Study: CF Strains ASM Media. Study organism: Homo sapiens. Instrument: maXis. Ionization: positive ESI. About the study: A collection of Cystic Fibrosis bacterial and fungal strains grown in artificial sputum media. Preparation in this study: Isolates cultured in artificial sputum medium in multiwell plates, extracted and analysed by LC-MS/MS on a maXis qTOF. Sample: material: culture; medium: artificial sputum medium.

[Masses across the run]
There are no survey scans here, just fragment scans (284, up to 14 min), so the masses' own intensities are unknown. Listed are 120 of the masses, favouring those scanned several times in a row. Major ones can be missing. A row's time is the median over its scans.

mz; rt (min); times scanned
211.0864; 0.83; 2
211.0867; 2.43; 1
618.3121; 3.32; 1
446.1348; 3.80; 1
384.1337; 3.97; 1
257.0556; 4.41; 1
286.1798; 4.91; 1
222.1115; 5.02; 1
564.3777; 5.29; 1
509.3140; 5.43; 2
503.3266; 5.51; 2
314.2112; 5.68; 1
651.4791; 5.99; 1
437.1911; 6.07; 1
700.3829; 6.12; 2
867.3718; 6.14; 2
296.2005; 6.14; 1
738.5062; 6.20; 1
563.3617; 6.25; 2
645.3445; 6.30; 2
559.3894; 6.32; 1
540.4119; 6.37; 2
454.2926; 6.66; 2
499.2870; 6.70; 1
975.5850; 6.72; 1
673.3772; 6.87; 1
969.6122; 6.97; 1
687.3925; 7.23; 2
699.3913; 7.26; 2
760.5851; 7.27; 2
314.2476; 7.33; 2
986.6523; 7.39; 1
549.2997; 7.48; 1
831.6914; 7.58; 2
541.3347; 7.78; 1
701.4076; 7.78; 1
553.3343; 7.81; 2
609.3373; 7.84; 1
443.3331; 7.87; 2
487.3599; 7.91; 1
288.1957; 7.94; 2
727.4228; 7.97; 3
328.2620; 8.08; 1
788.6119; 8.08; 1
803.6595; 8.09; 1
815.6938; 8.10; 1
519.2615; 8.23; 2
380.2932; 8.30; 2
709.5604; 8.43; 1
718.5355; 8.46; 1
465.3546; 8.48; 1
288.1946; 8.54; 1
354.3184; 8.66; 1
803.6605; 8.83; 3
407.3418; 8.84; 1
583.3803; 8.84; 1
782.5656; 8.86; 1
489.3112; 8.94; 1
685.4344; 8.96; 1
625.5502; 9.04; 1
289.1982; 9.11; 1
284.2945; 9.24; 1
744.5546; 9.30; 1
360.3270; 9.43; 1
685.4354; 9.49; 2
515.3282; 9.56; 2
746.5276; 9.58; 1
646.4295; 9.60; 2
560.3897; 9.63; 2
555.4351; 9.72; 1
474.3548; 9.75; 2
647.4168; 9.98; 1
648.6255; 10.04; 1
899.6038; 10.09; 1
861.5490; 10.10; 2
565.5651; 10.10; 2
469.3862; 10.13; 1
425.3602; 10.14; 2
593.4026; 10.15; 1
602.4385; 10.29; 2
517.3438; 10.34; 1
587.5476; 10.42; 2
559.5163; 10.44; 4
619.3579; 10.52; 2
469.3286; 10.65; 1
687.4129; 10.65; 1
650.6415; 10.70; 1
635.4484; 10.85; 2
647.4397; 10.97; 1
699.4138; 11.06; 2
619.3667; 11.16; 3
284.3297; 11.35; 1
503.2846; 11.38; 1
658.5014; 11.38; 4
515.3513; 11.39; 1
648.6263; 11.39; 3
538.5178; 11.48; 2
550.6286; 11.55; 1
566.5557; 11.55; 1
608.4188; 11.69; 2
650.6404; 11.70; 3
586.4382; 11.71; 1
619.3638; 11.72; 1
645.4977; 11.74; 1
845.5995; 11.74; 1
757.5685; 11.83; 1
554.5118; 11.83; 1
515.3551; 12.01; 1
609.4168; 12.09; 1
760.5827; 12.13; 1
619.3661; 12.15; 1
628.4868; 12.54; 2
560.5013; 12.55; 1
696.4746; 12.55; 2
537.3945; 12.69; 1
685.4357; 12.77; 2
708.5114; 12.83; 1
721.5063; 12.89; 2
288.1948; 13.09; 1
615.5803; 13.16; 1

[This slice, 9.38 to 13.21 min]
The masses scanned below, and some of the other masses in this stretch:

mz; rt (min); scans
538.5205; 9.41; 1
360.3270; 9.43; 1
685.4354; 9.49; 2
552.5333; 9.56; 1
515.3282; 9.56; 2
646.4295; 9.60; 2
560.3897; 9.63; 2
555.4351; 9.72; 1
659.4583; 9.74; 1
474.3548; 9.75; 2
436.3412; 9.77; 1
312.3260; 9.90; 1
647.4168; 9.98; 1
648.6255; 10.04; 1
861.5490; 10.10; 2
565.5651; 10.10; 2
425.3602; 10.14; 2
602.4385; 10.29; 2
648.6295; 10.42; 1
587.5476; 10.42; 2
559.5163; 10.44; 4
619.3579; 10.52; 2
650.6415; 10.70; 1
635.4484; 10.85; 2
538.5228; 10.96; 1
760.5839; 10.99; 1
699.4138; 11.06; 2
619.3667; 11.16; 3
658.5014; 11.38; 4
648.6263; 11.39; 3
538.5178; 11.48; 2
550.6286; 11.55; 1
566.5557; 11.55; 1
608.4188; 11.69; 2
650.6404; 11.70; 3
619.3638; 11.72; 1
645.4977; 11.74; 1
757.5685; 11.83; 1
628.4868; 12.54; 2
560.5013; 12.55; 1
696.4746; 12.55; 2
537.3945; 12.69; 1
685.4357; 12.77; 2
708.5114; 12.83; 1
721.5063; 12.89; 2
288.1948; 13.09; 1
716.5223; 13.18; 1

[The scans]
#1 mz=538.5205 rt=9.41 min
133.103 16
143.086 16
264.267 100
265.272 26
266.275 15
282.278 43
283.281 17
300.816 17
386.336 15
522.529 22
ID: The fragments point to ceramide: Cer 18:1;O2/16:0, C34H67NO3, [M+H]+.
Peak assignments: m/z 282.278 C18H36NO+; m/z 264.267 C18H34N+; m/z 143.086 C11H11+

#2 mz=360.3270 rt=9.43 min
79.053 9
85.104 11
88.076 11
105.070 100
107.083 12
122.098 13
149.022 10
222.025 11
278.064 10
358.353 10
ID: Likely formula C24H41NO ([M+H]+, ion C24H42NO+).
Peak assignments: m/z 105.070 C8H9+; m/z 88.076 C4H10NO+; m/z 79.053 C6H7+

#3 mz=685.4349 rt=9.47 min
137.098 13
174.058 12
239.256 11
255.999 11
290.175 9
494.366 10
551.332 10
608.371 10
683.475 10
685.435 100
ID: Tentative composition C42H63NaO4P+. Another ion of the same compound would help confirm this.

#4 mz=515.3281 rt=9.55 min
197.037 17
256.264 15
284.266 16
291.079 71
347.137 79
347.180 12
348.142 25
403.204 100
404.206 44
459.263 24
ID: Likely formula C31H47O4P ([M+H]+, ion C31H48O4P+).
Peak assignments: m/z 459.263 C27H40O4P+ (C4H8 lost); m/z 403.204 C23H32O4P+; m/z 347.180 C20H28O3P+; m/z 291.079 C15H16O4P+; m/z 197.037 C9H10O3P+
Ranked candidates for C31H47O4P [M+H]+: CC(=O)CP(=O)(Oc1ccc(C(C)(C)C)cc1C(C)(C)C)Oc1ccc(C(C)(C)C)cc1C(C)(C)C (in silico): 6%; CC(C)(C)c1cc2c(c(C(C)(C)C)c1)OP(=O)(O)Oc1c(cc(C(C)(C)C)cc1C(C)(C)C)CCC2: 6%; something else: 88%

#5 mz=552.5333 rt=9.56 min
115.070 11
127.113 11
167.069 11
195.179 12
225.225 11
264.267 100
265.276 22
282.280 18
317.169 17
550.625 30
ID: Fragments are those of a ceramide. Mass fits Cer 18:1;O2/17:0, C35H69NO3, as [M+H]+. Double-bond positions are not determined.
Peak assignments: m/z 282.280 C18H36NO+; m/z 264.267 C18H34N+; m/z 127.113 C8H15O+

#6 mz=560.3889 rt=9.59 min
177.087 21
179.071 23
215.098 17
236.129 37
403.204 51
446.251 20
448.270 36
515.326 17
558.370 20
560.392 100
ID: Tentative composition C31H55NNaO6+. A better scan would help confirm this.
Peak assignments: m/z 560.392 precursor; m/z 448.270 C23H39NNaO6+; m/z 446.251 C23H37NNaO6+; m/z 236.129 C13H18NO3+; m/z 179.071 C10H11O3+; m/z 177.087 C9H14NaO2+

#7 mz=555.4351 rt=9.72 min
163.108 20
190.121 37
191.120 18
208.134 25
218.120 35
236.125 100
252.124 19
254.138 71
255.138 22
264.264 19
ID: Tentative composition C31H59N2O6+. Another ion of the same compound would help confirm this.
Peak assignments: m/z 255.138 C17H19O2+; m/z 254.138 C13H20NO4+; m/z 252.124 C13H18NO4+; m/z 208.134 C12H18NO2+; m/z 190.121 C12H16NO+; m/z 163.108 C6H15N2O3+

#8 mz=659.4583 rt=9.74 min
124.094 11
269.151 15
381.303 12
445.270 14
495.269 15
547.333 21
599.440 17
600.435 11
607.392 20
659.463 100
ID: Likely formula C36H64N2O7 ([M+Na]+, ion C36H64N2NaO7+). A better scan would help confirm this.
Peak assignments: m/z 659.463 precursor; m/z 599.440 C34H60N2NaO5+ (C2H4O2 lost); m/z 547.333 C28H48N2NaO7+; m/z 445.270 C23H38N2NaO5+; m/z 381.303 C23H41O4+

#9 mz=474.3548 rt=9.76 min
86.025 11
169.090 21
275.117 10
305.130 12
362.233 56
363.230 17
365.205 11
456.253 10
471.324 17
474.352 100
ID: Low-mass fragments fit 86.025 C3H4NO2+.

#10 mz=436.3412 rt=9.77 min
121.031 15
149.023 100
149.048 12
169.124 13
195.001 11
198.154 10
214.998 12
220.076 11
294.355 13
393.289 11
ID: Tentative composition C26H46NO4+. Class: Benzene and substituted derivatives.
Peak assignments: m/z 169.124 C10H17O2+; m/z 149.023 C8H5O3+

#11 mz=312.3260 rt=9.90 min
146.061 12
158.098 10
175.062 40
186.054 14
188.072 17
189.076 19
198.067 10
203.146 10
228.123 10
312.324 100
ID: Tentative composition C20H42NO+. A better scan would help confirm this.

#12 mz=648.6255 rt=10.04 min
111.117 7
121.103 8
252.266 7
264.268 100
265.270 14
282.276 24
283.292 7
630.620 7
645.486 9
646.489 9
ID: Lipid: Cer 18:1;O2/24:1 (C42H81NO3, [M+H]+).
Peak assignments: m/z 630.620 C42H80NO2+ (H2O lost); m/z 264.268 C18H34N+; m/z 111.117 C8H15+

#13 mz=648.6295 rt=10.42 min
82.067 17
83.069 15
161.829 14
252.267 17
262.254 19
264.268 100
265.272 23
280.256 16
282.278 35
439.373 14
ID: Lipid: Cer 18:1;O2/24:1 (C42H81NO3, [M+H]+).
Peak assignments: m/z 282.278 C18H36NO+; m/z 264.268 C18H34N+; m/z 262.254 C18H32N+; m/z 252.267 C17H34N+

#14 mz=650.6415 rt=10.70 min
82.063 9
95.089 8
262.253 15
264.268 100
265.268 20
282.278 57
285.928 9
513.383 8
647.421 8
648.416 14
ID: Lipid: Cer 18:1;O2/24:0 (C42H83NO3, [M+H]+).
Peak assignments: m/z 282.278 C18H36NO+; m/z 264.268 C18H34N+; m/z 262.253 C18H32N+

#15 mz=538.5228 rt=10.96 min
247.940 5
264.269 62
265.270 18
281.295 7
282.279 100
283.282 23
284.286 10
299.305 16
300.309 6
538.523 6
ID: Cer 18:1;O2/16:0, C34H67NO3, [M+H]+; ceramide by its class-specific fragments. Double-bond positions are not determined.
Peak assignments: m/z 538.523 precursor; m/z 282.279 C18H36NO+; m/z 264.269 C18H34N+

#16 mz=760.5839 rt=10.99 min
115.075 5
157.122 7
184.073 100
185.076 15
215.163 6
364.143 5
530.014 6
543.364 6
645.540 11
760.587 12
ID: Lipid: PC 34:1 (C42H82NO8P, [M+H]+).
Peak assignments: m/z 760.587 precursor; m/z 215.163 C12H23O3+; m/z 184.073 C5H15NO4P+; m/z 157.122 C9H17O2+; m/z 115.075 C6H11O2+

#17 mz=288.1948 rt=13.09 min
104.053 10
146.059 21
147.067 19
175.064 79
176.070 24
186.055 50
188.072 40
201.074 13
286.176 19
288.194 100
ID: Ion formula C18H26NO2+; adduct and structure open. Class: Quinolines and derivatives.
Peak assignments: m/z 288.194 precursor; m/z 188.072 C11H10NO2+; m/z 146.059 C9H8NO+

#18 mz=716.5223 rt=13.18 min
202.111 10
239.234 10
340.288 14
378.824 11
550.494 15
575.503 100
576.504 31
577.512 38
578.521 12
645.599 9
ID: Ion formula C39H75NO8P+; adduct and structure open. Class: Glycerophospholipids.
Peak assignments: m/z 575.503 C37H67O4+

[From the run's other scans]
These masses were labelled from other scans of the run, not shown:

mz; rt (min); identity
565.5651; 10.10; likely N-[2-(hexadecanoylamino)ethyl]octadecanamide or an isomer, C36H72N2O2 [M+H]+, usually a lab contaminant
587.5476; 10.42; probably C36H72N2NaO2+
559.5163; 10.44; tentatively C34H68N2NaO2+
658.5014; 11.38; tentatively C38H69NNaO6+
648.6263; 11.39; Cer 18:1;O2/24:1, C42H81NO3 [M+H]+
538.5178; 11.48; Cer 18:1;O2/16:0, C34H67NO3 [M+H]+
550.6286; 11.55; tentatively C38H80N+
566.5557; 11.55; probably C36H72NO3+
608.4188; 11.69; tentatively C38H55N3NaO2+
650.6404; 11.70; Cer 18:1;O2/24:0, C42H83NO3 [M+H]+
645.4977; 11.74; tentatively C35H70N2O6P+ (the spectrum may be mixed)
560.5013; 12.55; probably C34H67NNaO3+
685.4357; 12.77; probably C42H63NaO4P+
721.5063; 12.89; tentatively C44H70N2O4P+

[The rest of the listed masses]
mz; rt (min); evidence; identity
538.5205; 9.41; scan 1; Cer 18:1;O2/16:0, C34H67NO3 [M+H]+
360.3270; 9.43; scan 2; probably C24H41NO [M+H]+
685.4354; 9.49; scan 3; tentatively C42H63NaO4P+
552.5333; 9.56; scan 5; Cer 18:1;O2/17:0, C35H69NO3 [M+H]+
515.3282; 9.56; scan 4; probably C31H47O4P [M+H]+
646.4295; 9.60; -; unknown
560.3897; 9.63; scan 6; tentatively C31H55NNaO6+
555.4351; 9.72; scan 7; tentatively C31H59N2O6+
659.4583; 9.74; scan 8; probably C36H64N2O7 [M+Na]+
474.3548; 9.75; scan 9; unknown
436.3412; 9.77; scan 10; tentatively C26H46NO4+
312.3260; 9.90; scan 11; tentatively C20H42NO+
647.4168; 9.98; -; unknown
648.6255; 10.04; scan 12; Cer 18:1;O2/24:1, C42H81NO3 [M+H]+
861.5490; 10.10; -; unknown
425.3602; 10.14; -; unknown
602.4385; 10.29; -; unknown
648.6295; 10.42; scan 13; Cer 18:1;O2/24:1, C42H81NO3 [M+H]+
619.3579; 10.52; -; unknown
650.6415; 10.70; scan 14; Cer 18:1;O2/24:0, C42H83NO3 [M+H]+
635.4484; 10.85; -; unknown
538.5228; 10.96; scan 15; Cer 18:1;O2/16:0, C34H67NO3 [M+H]+
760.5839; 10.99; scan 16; PC 34:1, C42H82NO8P [M+H]+
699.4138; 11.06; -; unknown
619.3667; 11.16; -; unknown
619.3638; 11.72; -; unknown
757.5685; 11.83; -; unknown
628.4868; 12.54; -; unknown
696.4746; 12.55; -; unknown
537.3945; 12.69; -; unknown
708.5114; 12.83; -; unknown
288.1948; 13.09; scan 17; C18H26NO2+
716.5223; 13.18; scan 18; C39H75NO8P+